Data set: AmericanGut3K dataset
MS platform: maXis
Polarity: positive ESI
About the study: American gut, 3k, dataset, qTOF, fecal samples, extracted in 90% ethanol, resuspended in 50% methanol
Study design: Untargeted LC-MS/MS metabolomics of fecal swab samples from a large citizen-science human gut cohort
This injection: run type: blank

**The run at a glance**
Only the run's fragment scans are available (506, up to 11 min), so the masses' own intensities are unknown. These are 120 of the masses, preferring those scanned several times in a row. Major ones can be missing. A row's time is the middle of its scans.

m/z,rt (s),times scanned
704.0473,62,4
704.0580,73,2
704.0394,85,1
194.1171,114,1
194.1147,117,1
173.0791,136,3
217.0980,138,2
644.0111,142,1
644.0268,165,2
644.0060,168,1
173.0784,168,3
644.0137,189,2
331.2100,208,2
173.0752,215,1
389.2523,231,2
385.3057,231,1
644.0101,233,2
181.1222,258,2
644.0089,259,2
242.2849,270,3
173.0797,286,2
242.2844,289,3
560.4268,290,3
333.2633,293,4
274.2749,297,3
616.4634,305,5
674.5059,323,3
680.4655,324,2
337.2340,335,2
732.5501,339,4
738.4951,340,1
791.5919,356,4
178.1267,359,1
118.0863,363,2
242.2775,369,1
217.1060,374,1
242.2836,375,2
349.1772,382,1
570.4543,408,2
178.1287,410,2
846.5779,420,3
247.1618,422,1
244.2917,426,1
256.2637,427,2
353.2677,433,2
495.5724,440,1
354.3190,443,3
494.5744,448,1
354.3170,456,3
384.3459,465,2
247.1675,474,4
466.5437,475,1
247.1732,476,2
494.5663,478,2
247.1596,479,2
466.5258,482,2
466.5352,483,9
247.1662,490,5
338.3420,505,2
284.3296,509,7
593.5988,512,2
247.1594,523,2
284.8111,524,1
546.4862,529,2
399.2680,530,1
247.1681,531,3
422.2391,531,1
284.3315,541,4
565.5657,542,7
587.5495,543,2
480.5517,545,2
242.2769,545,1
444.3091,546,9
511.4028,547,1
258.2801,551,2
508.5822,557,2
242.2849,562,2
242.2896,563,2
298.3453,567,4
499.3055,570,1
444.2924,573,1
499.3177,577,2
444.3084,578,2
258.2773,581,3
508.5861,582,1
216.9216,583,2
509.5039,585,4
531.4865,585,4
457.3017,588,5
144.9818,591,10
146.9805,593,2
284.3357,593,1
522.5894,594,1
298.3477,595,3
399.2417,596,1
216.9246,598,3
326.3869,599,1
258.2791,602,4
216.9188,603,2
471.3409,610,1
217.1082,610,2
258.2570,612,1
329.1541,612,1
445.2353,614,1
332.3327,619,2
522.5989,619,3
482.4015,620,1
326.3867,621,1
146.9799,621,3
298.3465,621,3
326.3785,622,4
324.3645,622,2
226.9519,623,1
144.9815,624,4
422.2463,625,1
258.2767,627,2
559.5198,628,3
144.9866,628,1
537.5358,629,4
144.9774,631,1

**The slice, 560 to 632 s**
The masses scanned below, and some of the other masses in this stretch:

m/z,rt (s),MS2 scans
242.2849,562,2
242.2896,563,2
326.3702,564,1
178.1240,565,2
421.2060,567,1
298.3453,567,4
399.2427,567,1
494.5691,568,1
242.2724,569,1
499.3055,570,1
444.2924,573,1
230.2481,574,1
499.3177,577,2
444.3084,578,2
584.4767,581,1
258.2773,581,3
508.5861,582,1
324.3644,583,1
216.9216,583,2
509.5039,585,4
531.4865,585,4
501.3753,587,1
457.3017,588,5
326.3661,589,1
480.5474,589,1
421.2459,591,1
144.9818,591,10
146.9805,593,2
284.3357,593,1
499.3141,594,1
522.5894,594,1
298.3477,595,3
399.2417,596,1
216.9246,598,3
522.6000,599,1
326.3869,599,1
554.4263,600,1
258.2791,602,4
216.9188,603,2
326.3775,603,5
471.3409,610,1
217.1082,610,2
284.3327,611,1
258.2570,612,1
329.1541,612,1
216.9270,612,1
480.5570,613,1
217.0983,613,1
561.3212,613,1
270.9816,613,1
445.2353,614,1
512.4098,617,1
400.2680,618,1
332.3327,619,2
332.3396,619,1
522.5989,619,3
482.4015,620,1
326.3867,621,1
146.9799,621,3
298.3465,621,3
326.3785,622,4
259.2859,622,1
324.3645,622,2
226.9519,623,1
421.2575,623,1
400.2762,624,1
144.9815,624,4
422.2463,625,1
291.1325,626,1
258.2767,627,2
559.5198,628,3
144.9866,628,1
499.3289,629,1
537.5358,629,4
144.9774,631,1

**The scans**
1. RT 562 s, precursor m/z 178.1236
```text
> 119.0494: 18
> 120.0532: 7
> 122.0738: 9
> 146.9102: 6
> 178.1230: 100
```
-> Best ion formula, uncertain: C11H16NO+. A better scan would help confirm this.

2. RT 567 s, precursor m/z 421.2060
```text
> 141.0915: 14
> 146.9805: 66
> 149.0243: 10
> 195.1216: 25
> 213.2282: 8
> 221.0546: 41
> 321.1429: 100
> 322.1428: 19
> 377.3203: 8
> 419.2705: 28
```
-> Low-mass fragments fit 141.0915 C8H13O2+.

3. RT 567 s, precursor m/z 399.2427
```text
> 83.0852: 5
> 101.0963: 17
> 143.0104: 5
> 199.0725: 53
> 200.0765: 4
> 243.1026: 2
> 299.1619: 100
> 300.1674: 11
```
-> Low-mass fragments fit 101.0963 C6H13O+, 83.0852 C6H11+.

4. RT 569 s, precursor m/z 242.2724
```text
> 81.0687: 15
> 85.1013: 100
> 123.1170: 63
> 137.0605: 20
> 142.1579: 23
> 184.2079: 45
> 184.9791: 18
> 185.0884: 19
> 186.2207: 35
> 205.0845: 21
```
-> Not annotated.

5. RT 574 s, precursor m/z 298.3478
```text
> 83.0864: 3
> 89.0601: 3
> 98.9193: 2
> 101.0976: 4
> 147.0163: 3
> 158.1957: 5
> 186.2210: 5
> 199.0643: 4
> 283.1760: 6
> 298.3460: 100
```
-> Best ion formula, uncertain: C20H44N+. A better scan would help confirm this.

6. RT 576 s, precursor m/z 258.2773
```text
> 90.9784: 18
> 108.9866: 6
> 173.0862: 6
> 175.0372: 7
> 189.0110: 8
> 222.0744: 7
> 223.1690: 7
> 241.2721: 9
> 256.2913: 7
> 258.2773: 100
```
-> Best ion formula, uncertain: C16H36NO+. A better scan would help confirm this.

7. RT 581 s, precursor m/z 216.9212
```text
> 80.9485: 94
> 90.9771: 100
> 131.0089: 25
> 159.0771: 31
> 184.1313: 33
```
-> Likely salt cluster ion: C2H2O4ClNa4+. A better scan would help confirm this. (p = 0.89)

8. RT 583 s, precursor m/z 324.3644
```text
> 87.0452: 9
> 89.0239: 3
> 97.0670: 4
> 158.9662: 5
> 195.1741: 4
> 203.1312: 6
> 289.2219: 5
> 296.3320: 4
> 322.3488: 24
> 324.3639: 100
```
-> Mass differences fit C2H4 to 296.3320. Low-mass fragments fit 89.0239 C3H5O3+.

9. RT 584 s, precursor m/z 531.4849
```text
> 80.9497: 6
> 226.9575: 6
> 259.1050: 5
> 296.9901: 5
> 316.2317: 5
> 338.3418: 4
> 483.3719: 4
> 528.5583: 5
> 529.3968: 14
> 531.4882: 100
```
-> Best ion formula, uncertain: C32H64N2NaO2+. This ion alone may not settle the call.

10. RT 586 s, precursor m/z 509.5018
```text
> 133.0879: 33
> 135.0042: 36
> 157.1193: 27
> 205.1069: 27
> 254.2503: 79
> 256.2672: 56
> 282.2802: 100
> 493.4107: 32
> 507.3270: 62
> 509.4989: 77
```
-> Best ion formula, uncertain: C32H65N2O2+. A better scan would help confirm this.

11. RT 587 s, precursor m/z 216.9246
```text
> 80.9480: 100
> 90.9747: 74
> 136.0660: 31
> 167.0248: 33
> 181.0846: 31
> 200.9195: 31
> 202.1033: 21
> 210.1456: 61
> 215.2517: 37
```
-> Likely salt cluster ion: C2O2ClF3Na3+. A better scan would help confirm this. (p = 0.90)

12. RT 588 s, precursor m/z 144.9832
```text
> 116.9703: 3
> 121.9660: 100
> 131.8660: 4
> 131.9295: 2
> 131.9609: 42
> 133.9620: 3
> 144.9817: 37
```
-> Reads as inorganic or metal-containing ion. (p = 0.80)

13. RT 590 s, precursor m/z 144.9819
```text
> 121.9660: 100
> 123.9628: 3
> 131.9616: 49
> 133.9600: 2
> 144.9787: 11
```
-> Reads as inorganic or metal-containing ion. (p = 0.80)

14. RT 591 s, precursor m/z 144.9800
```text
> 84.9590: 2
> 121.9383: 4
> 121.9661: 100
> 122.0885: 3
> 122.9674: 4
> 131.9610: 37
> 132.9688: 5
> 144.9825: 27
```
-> Reads as inorganic or metal-containing ion. (p = 0.80)

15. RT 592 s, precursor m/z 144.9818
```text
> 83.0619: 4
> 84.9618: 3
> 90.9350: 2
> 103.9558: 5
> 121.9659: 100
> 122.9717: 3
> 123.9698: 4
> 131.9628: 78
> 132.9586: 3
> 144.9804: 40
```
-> Reads as inorganic or metal-containing ion. (p = 0.80)

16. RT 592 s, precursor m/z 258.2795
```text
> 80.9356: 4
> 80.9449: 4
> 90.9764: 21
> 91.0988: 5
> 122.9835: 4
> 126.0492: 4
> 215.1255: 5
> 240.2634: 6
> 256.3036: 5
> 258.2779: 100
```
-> Best ion formula, uncertain: C16H36NO+. A better scan would help confirm this.

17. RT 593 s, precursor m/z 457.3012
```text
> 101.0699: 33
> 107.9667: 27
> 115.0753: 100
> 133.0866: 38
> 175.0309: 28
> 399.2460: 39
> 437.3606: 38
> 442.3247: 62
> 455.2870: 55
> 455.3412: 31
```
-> Low-mass fragments fit 133.0866 C6H13O3+, 101.0699 C4H9N2O+.

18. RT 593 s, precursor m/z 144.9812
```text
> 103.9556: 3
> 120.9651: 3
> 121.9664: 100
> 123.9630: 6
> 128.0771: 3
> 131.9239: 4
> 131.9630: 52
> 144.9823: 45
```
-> Reads as inorganic or metal-containing ion. (p = 0.80)

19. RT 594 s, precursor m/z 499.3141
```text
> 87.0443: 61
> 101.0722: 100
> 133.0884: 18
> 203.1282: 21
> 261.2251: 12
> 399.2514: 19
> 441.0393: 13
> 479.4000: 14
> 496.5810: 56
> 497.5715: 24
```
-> Low-mass fragments fit 87.0443 C4H7O2+.

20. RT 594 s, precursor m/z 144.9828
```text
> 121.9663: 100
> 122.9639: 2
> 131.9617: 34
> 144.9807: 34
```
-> Reads as inorganic or metal-containing ion. (p = 0.80)

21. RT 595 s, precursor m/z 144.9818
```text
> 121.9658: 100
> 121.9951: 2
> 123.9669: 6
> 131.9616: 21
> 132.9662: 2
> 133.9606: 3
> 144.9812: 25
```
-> Reads as inorganic or metal-containing ion. (p = 0.80)

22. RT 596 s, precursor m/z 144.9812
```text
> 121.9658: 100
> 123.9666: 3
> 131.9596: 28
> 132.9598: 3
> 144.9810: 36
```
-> Reads as inorganic or metal-containing ion. (p = 0.80)

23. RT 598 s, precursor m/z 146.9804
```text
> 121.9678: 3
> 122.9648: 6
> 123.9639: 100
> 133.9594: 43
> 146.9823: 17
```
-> Reads as inorganic or metal-containing ion. (p = 0.80)

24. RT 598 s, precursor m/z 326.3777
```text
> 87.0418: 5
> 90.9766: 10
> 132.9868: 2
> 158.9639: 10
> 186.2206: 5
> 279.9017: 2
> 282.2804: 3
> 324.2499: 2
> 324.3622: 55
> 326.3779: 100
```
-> Best ion formula, uncertain: C22H48N+.

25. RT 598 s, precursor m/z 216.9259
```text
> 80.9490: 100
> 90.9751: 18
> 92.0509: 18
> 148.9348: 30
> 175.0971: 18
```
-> Reads as inorganic or metal-containing ion. A better scan would help confirm this. (p = 0.77)

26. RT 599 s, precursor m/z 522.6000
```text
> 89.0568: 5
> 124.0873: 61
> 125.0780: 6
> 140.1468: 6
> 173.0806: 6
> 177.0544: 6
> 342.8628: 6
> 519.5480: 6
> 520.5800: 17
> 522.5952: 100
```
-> Best ion formula, uncertain: C36H76N+. A better scan would help confirm this.

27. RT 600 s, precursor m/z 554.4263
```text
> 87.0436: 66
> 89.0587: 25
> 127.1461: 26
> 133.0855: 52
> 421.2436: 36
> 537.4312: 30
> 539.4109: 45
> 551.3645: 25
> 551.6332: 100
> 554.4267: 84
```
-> Best ion formula, uncertain: C28H60NO9+.

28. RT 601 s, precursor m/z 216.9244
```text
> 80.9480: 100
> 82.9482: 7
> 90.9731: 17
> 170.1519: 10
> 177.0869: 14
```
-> Reads as inorganic or metal-containing ion. (p = 0.80)

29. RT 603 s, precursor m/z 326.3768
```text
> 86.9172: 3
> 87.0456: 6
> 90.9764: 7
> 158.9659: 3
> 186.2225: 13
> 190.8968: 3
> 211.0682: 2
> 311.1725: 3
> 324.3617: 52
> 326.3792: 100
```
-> Best ion formula, uncertain: C22H48N+.

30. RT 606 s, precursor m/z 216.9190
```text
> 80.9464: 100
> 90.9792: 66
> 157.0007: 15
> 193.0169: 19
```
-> Reads as inorganic or metal-containing ion. A better scan would help confirm this. (p = 0.72)

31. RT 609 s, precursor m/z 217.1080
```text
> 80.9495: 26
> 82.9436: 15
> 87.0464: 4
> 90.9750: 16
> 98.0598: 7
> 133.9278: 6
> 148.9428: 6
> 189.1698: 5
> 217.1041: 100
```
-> Reads as inorganic or metal-containing ion. (p = 0.80)

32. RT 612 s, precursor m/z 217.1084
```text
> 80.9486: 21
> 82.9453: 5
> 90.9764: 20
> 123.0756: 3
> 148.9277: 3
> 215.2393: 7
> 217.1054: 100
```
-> Reads as inorganic or metal-containing ion. A better scan would help confirm this. (p = 0.78)

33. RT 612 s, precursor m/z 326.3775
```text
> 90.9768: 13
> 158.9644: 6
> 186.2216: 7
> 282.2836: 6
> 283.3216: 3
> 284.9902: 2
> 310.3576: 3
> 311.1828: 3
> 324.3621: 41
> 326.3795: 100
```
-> Ion formula C22H48N+; adduct and structure open.

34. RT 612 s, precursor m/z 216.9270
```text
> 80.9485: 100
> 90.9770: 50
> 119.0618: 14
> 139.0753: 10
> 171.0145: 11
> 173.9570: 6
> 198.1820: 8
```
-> Reads as inorganic or metal-containing ion. A better scan would help confirm this. (p = 0.78)

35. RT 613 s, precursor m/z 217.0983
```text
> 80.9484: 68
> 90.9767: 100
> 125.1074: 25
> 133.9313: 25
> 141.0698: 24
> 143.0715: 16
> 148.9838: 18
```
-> Low-mass fragments fit 141.0698 C11H9+.

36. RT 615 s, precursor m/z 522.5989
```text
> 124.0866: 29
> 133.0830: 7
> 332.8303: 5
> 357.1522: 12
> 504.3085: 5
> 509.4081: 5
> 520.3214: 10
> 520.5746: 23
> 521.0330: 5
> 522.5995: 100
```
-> Best ion formula, uncertain: C36H76N+. A better scan would help confirm this.

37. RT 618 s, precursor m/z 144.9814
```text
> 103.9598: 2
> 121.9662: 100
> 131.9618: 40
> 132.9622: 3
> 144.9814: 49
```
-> Reads as inorganic or metal-containing ion. (p = 0.80)

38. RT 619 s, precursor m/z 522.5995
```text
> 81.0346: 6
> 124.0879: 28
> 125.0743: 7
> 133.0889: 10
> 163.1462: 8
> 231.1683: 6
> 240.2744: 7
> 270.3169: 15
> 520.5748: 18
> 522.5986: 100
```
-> Best ion formula, uncertain: C36H76N+. A better scan would help confirm this.

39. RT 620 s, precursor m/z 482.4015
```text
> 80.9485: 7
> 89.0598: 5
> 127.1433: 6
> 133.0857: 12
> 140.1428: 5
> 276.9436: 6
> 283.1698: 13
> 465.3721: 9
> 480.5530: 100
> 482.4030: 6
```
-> Low-mass fragments fit 140.1428 C9H18N+, 89.0598 C4H9O2+.

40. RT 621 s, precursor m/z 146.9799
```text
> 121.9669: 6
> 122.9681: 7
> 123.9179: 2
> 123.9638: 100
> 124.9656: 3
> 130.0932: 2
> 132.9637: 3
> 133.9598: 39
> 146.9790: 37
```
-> Reads as inorganic or metal-containing ion. (p = 0.80)

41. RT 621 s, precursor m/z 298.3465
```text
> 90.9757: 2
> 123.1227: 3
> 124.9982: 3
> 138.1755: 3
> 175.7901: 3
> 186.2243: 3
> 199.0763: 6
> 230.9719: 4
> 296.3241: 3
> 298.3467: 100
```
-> Best ion formula, uncertain: C20H44N+. A better scan would help confirm this.

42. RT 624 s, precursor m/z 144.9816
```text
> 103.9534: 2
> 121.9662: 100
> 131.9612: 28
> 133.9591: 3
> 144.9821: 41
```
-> Reads as inorganic or metal-containing ion. (p = 0.80)

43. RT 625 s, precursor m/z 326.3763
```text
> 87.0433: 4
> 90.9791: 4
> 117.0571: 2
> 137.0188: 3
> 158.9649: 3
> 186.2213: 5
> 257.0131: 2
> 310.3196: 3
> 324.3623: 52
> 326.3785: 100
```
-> Best ion formula, uncertain: C22H48N+. A better scan would help confirm this.

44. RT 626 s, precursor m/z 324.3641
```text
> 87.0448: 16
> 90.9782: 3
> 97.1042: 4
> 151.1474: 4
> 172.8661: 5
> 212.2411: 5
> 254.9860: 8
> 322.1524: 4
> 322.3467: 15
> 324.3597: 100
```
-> Best ion formula, uncertain: C22H46N+. A better scan would help confirm this.

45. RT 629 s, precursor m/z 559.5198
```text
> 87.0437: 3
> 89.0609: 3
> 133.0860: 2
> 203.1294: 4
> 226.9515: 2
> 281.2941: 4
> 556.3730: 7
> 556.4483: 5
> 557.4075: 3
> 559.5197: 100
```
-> Best ion formula, uncertain: C34H68N2NaO2+. This ion alone may not settle the call.

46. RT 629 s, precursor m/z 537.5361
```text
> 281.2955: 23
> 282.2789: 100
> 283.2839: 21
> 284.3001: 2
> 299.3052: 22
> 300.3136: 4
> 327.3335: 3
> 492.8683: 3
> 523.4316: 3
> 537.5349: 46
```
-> Ion C34H69N2O2+, likely [M+H]+ of C34H68N2O2; structure open. A better scan would help confirm this. (p = 0.93).
Chance of each structure for C34H68N2O2 [M+H]+: N-[2-(hexadecanoylamino)ethyl]hexadecanamide, CCCCCCCCCCCCCCCC(=O)NCCNC(=O)CCCCCCCCCCCCCCC, p=45% | not listed, p=55%
Fragment ions: 537.5349 C34H69N2O2+ precursor | 299.3052 C18H39N2O+ | 282.2789 C18H36NO+ | 281.2955 C18H37N2+

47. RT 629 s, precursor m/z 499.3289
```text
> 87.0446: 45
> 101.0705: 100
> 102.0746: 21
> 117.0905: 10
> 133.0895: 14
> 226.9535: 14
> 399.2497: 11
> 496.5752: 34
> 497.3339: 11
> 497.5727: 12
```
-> Low-mass fragments fit 101.0705 C4H9N2O+, 87.0446 C4H7O2+.

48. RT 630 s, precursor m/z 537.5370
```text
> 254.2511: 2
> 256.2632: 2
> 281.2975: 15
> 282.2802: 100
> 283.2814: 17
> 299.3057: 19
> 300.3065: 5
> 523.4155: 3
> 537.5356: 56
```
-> Ion C34H69N2O2+, likely [M+H]+ of C34H68N2O2; structure open. A better scan would help confirm this. (p = 0.92).
Chance of each structure for C34H68N2O2 [M+H]+: N-[2-(hexadecanoylamino)ethyl]hexadecanamide, CCCCCCCCCCCCCCCC(=O)NCCNC(=O)CCCCCCCCCCCCCCC, p=45% | not listed, p=55%
Fragment ions: 537.5356 C34H69N2O2+ precursor | 299.3057 C18H39N2O+ | 282.2802 C18H36NO+

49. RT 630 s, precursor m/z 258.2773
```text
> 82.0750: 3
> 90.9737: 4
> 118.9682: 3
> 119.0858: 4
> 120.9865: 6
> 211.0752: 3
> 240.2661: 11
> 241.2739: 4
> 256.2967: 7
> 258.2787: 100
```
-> Mass differences fit H2O to 240.2661.

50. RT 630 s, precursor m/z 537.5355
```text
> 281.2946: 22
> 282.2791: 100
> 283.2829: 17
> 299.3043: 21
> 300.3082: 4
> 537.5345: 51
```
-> Tentatively N-[2-(hexadecanoylamino)ethyl]hexadecanamide, CCCCCCCCCCCCCCCC(=O)NCCNC(=O)CCCCCCCCCCCCCCC or a related isomer (C34H68N2O2, [M+H]+). (p = 0.68).
Fragment ions: 537.5345 C34H69N2O2+ precursor | 299.3043 C18H39N2O+ | 282.2791 C18H36NO+ | 281.2946 C18H37N2+

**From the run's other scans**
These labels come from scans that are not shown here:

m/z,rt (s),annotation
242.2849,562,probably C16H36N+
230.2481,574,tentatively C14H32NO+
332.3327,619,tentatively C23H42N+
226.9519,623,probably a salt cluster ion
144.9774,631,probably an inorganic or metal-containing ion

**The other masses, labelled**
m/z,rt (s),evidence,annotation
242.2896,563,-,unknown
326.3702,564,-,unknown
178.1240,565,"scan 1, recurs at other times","tentatively C11H16NO+ (perhaps background, or a peak's tail)"
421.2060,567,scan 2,unknown
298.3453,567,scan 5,tentatively C20H44N+
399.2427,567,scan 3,unknown
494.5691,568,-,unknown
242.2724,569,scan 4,unknown
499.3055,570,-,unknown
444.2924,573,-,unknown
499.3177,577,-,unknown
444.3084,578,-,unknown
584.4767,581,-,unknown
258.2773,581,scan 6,tentatively C16H36NO+
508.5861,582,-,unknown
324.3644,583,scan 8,unknown
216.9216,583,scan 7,probably a salt cluster ion
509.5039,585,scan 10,tentatively C32H65N2O2+
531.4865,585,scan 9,tentatively C32H64N2NaO2+
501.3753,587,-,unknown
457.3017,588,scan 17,unknown
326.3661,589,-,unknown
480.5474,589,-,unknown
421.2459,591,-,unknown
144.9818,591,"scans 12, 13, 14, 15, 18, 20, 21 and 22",probably an inorganic or metal-containing ion
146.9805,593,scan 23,probably an inorganic or metal-containing ion
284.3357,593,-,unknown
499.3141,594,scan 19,unknown
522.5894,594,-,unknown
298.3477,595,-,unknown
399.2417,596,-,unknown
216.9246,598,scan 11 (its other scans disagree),probably a salt cluster ion
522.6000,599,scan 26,tentatively C36H76N+
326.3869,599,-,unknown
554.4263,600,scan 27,tentatively C28H60NO9+
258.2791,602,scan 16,tentatively C16H36NO+
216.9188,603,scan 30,probably an inorganic or metal-containing ion
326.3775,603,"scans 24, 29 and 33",tentatively C22H48N+
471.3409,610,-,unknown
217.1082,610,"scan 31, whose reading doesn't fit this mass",unknown
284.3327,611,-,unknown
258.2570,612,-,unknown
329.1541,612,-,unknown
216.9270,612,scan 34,probably an inorganic or metal-containing ion
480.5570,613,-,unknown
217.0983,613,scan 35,unknown
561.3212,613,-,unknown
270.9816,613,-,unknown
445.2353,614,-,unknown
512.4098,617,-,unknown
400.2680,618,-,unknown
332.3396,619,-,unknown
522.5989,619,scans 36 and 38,tentatively C36H76N+
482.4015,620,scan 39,unknown
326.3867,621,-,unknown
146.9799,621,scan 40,probably an inorganic or metal-containing ion
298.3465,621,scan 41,tentatively C20H44N+
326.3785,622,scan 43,tentatively C22H48N+
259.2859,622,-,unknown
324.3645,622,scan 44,tentatively C22H46N+
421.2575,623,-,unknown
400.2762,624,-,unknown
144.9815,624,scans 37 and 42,probably an inorganic or metal-containing ion
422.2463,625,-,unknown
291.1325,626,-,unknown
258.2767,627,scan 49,unknown
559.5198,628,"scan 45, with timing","probably [M+Na]+ of the molecule that gives 537.5358 (tentatively N-[2-(hexadecanoylamino)ethyl]hexadecanamide or an isomer), usually a lab contaminant"
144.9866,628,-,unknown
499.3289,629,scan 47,unknown
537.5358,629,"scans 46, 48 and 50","tentatively N-[2-(hexadecanoylamino)ethyl]hexadecanamide or an isomer, C34H68N2O2 [M+H]+, usually a lab contaminant"

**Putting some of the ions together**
- At 629 s, 2 masses probably come from one molecule, tentatively N-[2-(hexadecanoylamino)ethyl]hexadecanamide or an isomer (C34H68N2O2), usually a lab contaminant: 537.5358 [M+H]+ and 559.5198 [M+Na]+.